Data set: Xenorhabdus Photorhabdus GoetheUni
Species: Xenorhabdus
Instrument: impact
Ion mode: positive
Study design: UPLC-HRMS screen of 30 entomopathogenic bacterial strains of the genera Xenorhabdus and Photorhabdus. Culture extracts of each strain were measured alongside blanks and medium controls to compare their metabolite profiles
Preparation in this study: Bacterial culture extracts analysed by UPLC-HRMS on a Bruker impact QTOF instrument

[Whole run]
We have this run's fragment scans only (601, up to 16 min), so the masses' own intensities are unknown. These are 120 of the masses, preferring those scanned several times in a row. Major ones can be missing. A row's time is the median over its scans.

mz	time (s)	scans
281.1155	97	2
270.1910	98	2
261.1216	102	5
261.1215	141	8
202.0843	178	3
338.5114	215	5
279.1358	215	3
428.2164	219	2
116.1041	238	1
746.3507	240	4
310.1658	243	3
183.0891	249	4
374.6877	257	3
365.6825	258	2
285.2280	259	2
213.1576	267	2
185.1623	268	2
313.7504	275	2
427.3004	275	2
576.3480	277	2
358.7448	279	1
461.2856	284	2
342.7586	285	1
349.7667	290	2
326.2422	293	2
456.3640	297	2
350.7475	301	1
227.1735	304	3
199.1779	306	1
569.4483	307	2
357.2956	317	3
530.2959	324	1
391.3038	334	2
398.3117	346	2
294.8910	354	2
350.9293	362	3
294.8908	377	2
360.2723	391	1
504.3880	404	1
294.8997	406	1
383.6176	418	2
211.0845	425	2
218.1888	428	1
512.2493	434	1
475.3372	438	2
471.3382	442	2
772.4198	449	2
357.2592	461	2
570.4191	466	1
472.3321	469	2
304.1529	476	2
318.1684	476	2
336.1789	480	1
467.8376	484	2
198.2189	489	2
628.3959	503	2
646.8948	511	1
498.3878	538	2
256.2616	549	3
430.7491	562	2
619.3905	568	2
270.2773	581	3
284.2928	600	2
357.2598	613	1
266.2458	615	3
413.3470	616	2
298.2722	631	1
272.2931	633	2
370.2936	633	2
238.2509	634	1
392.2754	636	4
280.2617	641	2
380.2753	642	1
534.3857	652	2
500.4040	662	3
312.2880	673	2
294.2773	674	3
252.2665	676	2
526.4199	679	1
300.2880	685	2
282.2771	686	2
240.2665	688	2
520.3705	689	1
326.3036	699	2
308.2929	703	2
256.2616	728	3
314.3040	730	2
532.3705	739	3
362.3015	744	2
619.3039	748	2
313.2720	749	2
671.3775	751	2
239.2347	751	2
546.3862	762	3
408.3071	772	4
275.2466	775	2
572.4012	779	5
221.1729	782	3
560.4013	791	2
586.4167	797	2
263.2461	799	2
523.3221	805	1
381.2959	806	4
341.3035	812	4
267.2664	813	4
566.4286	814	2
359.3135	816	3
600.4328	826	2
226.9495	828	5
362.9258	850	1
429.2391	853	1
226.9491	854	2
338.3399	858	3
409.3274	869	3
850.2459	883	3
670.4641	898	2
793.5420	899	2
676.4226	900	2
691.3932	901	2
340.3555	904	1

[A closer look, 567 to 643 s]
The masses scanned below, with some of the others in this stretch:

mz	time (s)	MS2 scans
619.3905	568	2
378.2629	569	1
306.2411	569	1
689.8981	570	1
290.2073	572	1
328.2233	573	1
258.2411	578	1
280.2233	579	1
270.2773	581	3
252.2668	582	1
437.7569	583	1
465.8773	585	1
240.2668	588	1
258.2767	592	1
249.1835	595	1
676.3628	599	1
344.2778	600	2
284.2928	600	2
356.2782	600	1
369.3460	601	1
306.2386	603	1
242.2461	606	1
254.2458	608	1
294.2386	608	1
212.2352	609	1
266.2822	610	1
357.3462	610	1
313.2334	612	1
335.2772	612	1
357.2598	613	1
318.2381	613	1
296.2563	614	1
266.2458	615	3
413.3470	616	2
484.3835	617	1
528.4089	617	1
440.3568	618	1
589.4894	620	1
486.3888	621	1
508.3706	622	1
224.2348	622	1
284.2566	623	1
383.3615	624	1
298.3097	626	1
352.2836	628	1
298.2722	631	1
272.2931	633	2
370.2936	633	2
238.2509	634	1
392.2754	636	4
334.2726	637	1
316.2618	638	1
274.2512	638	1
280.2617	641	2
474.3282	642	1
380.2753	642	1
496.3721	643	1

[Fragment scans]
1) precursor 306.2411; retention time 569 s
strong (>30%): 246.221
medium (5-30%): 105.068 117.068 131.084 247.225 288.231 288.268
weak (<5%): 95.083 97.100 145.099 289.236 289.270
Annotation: Ion formula C19H32NO2+; adduct and structure open. Confidence 0.98.
Assigned peaks: 105.068 C8H9+; 117.068 C9H9+; 131.084 C10H11+; 246.221 C17H28N+ loss of C2H4O2; 288.231 C19H30NO+ loss of H2O

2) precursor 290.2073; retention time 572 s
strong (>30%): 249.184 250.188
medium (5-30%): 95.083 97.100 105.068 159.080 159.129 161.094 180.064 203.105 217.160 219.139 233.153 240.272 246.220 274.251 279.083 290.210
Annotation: C16H29NNaO2+; most likely C16H29NO2 as [M+Na]+. No structure assigned. This ion alone may not settle the call. Confidence 0.73.
Assigned peaks: 97.100 C7H13+; 161.094 C9H14NaO+; 249.184 C16H25O2+

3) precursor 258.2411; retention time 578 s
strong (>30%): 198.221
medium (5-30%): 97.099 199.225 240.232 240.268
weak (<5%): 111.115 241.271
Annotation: Ion formula probably C15H32NO2+. This ion alone may not settle the call. Confidence 0.75.
Assigned peaks: 97.099 C7H13+; 111.115 C8H15+; 198.221 C13H28N+ loss of C2H4O2; 240.232 C15H30NO+ loss of H2O

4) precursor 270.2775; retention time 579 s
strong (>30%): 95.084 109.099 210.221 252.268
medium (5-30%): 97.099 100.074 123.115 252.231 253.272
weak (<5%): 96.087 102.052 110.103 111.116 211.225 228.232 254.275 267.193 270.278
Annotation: C17H36NO+ fits the precursor's mass; [M+H]+ of C17H35NO. Structure not assigned.
Assigned peaks: 95.084 C7H11+; 97.099 C7H13+; 100.074 C5H10NO+; 109.099 C8H13+; 111.116 C8H15+; 123.115 C9H15+; 210.221 C14H28N+ loss of C3H8O; 228.232 C14H30NO+ loss of C3H6; 252.268 C17H34N+ loss of H2O; 270.278 precursor

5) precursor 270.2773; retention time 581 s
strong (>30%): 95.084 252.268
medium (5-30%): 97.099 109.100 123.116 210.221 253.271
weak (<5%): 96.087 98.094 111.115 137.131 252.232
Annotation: Formula C17H35NO ([M+H]+), rings plus double bonds: 1. No structure assigned.
Assigned peaks: 95.084 C7H11+; 97.099 C7H13+; 109.100 C8H13+; 123.116 C9H15+; 210.221 C14H28N+ loss of C3H8O; 252.268 C17H34N+ loss of H2O

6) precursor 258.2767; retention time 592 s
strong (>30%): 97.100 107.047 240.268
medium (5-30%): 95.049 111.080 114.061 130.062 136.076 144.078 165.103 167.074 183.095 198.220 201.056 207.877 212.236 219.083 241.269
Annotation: Ion formula probably C16H36NO+. Some main peaks are unassigned, so the spectrum may be mixed.

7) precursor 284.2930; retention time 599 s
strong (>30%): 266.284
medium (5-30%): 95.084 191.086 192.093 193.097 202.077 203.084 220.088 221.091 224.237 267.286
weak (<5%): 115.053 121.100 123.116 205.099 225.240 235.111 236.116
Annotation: C18H38NO+; most likely C18H37NO as [M+H]+. No structure assigned. Confidence 0.74.
Assigned peaks: 95.084 C7H11+; 123.116 C9H15+; 224.237 C15H30N+ loss of C3H8O; 266.284 C18H36N+ loss of H2O

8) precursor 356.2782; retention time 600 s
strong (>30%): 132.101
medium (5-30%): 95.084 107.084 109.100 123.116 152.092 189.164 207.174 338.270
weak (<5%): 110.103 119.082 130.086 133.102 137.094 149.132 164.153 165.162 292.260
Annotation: C20H38NO4+; most likely C20H37NO4 as [M+H]+. No structure assigned. Confidence 0.94.
Assigned peaks: 95.084 C7H11+; 107.084 C8H11+; 109.100 C8H13+; 123.116 C9H15+; 132.101 C6H14NO2+; 207.174 C14H23O+; 292.260 C19H34NO+ loss of CH2O2 + H2O

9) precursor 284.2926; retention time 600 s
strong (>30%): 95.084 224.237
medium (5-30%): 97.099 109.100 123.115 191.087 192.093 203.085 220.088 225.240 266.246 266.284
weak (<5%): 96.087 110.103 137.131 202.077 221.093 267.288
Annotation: C18H38NO+; most likely C18H37NO as [M+H]+. No structure assigned. Confidence 0.90.
Assigned peaks: 95.084 C7H11+; 97.099 C7H13+; 109.100 C8H13+; 123.115 C9H15+; 137.131 C10H17+; 224.237 C15H30N+ loss of C3H8O; 266.284 C18H36N+ loss of H2O

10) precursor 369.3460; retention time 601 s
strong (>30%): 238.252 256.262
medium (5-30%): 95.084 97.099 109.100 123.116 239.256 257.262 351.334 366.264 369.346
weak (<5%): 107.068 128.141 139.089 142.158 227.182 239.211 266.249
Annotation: Ion formula probably C22H45N2O2+. Confidence 0.51.
Assigned peaks: 95.084 C7H11+; 97.099 C7H13+; 109.100 C8H13+; 123.116 C9H15+; 128.141 C8H18N+; 238.252 C16H32N+; 239.211 C14H27N2O+; 256.262 C16H34NO+; 351.334 C22H43N2O+ loss of H2O; 369.346 precursor

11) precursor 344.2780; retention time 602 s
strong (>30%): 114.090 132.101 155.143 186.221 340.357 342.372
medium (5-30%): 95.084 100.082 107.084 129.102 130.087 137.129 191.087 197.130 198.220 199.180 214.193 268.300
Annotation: Ion formula probably C19H38NO4+. Some main peaks are unassigned, so the spectrum may be mixed.

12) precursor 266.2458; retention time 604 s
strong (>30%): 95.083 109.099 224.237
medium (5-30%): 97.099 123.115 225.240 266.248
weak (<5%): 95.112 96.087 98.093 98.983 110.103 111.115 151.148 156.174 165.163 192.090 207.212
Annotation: Ion formula C17H32NO+; adduct and structure open. A better scan would help confirm this. Confidence 0.97.
Assigned peaks: 95.083 C7H11+; 97.099 C7H13+; 109.099 C8H13+; 111.115 C8H15+; 123.115 C9H15+; 165.163 C12H21+; 224.237 C15H30N+ loss of C2H2O; 266.248 precursor

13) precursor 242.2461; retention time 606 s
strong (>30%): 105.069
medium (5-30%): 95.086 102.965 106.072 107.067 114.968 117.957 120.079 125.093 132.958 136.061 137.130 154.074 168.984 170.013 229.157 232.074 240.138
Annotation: Ranked ion formulas (unconfirmed): C15H32NO+, score 0.28. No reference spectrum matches.

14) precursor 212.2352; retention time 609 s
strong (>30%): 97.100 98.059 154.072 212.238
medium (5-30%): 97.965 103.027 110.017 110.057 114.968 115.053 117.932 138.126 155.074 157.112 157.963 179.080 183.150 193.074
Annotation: Low-mass fragments fit 97.100 C7H13+. No confident formula. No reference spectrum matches.

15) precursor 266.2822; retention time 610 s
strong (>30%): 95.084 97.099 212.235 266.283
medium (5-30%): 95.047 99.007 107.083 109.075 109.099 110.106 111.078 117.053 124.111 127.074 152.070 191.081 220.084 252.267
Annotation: Ion formula probably C18H36N+.

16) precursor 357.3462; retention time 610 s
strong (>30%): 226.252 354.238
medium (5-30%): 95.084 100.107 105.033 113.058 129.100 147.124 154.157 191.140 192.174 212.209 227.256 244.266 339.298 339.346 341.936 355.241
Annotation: Low-mass fragments fit 154.157 C10H20N+, 147.124 C5H15N4O+. No confident formula. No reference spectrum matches.

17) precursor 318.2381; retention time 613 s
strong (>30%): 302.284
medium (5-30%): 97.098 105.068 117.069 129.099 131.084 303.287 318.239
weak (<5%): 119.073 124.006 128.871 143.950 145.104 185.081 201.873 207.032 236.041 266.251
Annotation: Ion formula C18H33NNaO2+; adduct and structure open. This ion alone may not settle the call. Some main peaks are unassigned, so the spectrum may be mixed.

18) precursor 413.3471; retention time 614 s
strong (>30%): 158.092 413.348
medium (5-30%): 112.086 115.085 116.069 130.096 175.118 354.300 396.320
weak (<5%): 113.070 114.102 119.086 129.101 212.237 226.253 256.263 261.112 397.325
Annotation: C22H44N4O3, [M+H]+: C16:0 N-Acyl Arginine or an isomer (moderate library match). CCCCCCCCCCCCCCCC(=O)NC(CCCN=C(N)N)C(=O)O Branching and double-bond position are not determined by this spectrum.
Assigned peaks: 112.086 C5H10N3+; 113.070 C5H9N2O+; 114.102 C5H12N3+; 115.085 C5H11N2O+; 116.069 C5H10NO2+; 130.096 C5H12N3O+; 158.092 C6H12N3O2+; 175.118 C6H15N4O2+; 256.263 C16H34NO+; 354.300 C21H40NO3+ loss of CH5N3; 396.320 C22H42N3O3+ loss of NH3; 413.348 precursor

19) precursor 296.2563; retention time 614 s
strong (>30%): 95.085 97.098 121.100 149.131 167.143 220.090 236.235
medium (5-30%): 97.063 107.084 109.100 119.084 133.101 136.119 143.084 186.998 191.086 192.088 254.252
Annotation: Ion formula C18H34NO2+; adduct and structure open.

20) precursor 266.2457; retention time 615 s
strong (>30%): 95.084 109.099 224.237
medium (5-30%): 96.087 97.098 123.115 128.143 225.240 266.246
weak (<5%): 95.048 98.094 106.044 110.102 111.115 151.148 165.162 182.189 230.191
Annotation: Ion formula C17H32NO+; adduct and structure open. Confidence 0.99.
Assigned peaks: 95.084 C7H11+; 109.099 C8H13+; 123.115 C9H15+; 128.143 C8H18N+; 151.148 C11H19+; 224.237 C15H30N+ loss of C2H2O; 266.246 precursor

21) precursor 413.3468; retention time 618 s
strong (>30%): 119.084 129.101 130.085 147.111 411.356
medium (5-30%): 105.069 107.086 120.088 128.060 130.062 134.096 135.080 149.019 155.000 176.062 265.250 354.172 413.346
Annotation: Tentatively C16:0 N-Acyl Arginine, CCCCCCCCCCCCCCCC(=O)NC(CCCN=C(N)N)C(=O)O or a related isomer (C22H44N4O3, [M+H]+). A better scan would help confirm this. Confidence 0.65.
Assigned peaks: 105.069 C8H9+; 107.086 C8H11+; 119.084 C9H11+; 130.062 C9H8N+; 130.085 C6H12NO2+; 134.096 C9H12N+; 135.080 C9H11O+; 147.111 C6H15N2O2+; 265.250 C18H33O+; 413.346 precursor

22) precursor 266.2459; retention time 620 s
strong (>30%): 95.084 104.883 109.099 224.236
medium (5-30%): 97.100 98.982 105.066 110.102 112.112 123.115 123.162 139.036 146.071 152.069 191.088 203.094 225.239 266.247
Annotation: Ion formula probably C17H32NO+. Confidence 0.61.
Assigned peaks: 95.084 C7H11+; 97.100 C7H13+; 109.099 C8H13+; 112.112 C7H14N+; 123.115 C9H15+; 224.236 C15H30N+ loss of C2H2O; 266.247 precursor

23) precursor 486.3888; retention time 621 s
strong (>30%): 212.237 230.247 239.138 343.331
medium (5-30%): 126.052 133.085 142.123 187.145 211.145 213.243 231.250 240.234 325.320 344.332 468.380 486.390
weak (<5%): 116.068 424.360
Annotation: Low-mass fragments fit 142.123 C8H16NO+. Ranked ion formulas (unconfirmed): C26H52N3O5+, score 0.48. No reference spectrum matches.

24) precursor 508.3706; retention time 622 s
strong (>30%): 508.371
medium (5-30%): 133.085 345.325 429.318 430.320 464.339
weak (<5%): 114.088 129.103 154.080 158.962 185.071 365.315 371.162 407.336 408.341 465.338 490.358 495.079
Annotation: Precursor loses H2O to 490.358. Ranked ion formulas (unconfirmed): C28H50N3O5+, score 0.40; C26H51N3NaO5+, score 0.08. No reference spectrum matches.

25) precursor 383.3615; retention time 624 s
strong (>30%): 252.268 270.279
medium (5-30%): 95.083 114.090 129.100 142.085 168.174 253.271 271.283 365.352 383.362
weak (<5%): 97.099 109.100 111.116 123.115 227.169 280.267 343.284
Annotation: Ranked ion formulas (unconfirmed): C23H47N2O2+, score 0.90. Top candidate: [M+H]+ of C23H46N2O2. If C23H47N2O2+: fragments: 365.352 C23H45N2O+, 270.279 C17H36NO+, 252.268 C17H34N+, 168.174 C11H22N+, 142.085 C7H12NO2+, 123.115 C9H15+, 114.090 C6H12NO+, 109.100 C8H13+. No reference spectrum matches.

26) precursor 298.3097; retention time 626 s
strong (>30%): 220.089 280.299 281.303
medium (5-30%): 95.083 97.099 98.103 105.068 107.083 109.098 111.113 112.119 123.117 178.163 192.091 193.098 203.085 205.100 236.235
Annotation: Ion formula C19H40NO+; adduct and structure open. Confidence 0.97.
Assigned peaks: 95.083 C7H11+; 97.099 C7H13+; 107.083 C8H11+; 109.098 C8H13+; 123.117 C9H15+; 236.235 C16H30N+; 280.299 C19H38N+ loss of H2O

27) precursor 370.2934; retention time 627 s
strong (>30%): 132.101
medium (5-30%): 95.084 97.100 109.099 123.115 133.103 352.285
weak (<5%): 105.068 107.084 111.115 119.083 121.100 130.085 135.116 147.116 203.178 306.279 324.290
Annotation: Ion formula probably C21H40NO4+. Confidence 0.80.
Assigned peaks: 95.084 C7H11+; 97.100 C7H13+; 109.099 C8H13+; 119.083 C9H11+; 121.100 C9H13+; 123.115 C9H15+; 132.101 C6H14NO2+

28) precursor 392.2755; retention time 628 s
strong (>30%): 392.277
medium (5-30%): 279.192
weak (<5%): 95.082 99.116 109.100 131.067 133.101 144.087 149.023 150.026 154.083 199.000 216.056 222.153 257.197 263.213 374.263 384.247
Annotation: C21H39NNaO4+; most likely C21H39NO4 as [M+Na]+. No structure assigned. Confidence 0.74. Likely class: Carboxylic acids and derivatives. This ion alone may not settle the call.
Assigned peaks: 99.116 C7H15+; 109.100 C8H13+; 131.067 C6H11O3+; 133.101 C10H13+; 154.083 C6H13NNaO2+; 374.263 C21H37NNaO3+ loss of H2O; 392.277 precursor

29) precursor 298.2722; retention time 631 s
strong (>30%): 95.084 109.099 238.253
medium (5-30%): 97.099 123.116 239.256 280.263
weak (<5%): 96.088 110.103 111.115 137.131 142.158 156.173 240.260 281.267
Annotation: C18H36NO2+; most likely C18H35NO2 as [M+H]+. No structure assigned. Confidence 0.73.
Assigned peaks: 95.084 C7H11+; 97.099 C7H13+; 109.099 C8H13+; 123.116 C9H15+; 238.253 C16H32N+ loss of C2H4O2; 280.263 C18H34NO+ loss of H2O
Possible structures for C18H35NO2 [M+H]+ (probability): CC(=O)NCCCCCCCC=CCCCCCCCO (in silico) (12%); C=CCCCCCCCCCCCC(O)C(C)NC(C)=O (in silico) (3%); none of these (85%)

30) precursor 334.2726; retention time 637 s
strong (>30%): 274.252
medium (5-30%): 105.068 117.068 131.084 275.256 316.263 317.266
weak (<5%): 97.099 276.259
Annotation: C21H36NO2+; most likely C21H35NO2 as [M+H]+. No structure assigned. Confidence 0.98.
Assigned peaks: 105.068 C8H9+; 117.068 C9H9+; 131.084 C10H11+; 274.252 C19H32N+ loss of C2H4O2; 316.263 C21H34NO+ loss of H2O

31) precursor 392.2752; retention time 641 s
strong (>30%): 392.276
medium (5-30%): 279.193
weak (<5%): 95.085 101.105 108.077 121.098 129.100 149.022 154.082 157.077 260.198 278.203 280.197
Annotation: C21H39NNaO4+; most likely C21H39NO4 as [M+Na]+. No structure assigned. This ion alone may not settle the call. Confidence 0.75.
Assigned peaks: 95.085 C7H11+; 108.077 C5H11NNa+; 154.082 C6H13NNaO2+; 260.198 C15H27NNaO+; 278.203 C15H29NNaO2+; 392.276 precursor

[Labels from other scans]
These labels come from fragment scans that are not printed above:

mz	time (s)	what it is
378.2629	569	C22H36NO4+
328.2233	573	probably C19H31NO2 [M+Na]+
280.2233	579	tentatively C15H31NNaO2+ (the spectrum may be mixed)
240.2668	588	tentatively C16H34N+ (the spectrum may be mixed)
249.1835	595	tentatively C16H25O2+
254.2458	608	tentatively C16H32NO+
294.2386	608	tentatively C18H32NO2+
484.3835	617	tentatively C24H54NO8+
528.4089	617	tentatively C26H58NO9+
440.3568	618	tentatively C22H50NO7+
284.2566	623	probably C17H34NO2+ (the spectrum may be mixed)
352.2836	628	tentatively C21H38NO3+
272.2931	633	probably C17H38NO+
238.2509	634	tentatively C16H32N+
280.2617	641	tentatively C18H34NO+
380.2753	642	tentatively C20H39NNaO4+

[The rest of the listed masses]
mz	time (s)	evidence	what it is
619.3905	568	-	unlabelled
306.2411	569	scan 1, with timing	probably [M+H]+ of the molecule that gives 328.2233 (C19H31NO2)
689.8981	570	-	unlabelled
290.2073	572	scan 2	probably C16H29NO2 [M+Na]+
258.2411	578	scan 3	tentatively C15H32NO2+
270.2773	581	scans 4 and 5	probably C17H35NO [M+H]+
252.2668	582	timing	probably [M+H-H2O]+ of the molecule that gives 270.2773 (C17H35NO)
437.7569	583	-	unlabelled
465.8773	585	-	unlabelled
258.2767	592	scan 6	tentatively C16H36NO+ (the spectrum may be mixed)
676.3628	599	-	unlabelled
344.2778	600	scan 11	tentatively C19H38NO4+ (the spectrum may be mixed)
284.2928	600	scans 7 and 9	probably C18H37NO [M+H]+
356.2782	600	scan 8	probably C20H37NO4 [M+H]+
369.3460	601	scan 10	tentatively C22H45N2O2+
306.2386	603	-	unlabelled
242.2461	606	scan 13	unlabelled
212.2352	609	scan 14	unlabelled
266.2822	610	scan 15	tentatively C18H36N+
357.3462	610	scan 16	unlabelled
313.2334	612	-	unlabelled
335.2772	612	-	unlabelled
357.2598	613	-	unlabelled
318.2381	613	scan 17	probably C18H33NNaO2+ (the spectrum may be mixed)
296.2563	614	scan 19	probably C18H34NO2+
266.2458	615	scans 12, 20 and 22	probably C17H32NO+
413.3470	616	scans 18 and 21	tentatively C16:0 N-Acyl Arginine or an isomer, C22H44N4O3 [M+H]+
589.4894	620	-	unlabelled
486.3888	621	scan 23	unlabelled
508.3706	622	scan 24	unlabelled
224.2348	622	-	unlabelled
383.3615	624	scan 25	unlabelled
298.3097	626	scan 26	C19H40NO+
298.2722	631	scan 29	probably C18H35NO2 [M+H]+
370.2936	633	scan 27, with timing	probably [M+H]+ of the molecule that gives 392.2754 (C21H39NO4)
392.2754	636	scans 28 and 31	probably C21H39NO4 [M+Na]+
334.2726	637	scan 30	probably C21H35NO2 [M+H]+
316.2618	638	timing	probably [M+H-H2O]+ of the molecule that gives 334.2726 (C21H35NO2)
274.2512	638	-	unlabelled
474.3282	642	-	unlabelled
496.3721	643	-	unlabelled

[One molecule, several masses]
- At 573 s, 2 masses probably come from one molecule, C19H31NO2: 328.2233 [M+Na]+ and 306.2411 [M+H]+.
- At 581 s, 2 masses probably come from one molecule, C17H35NO: 270.2773 [M+H]+ and 252.2668 [M+H-H2O]+.
- At 636 s, 2 masses probably come from one molecule, C21H39NO4: 392.2754 [M+Na]+ and 370.2936 [M+H]+.
- At 637 s, 2 masses probably come from one molecule, C21H35NO2: 334.2726 [M+H]+ and 316.2618 [M+H-H2O]+.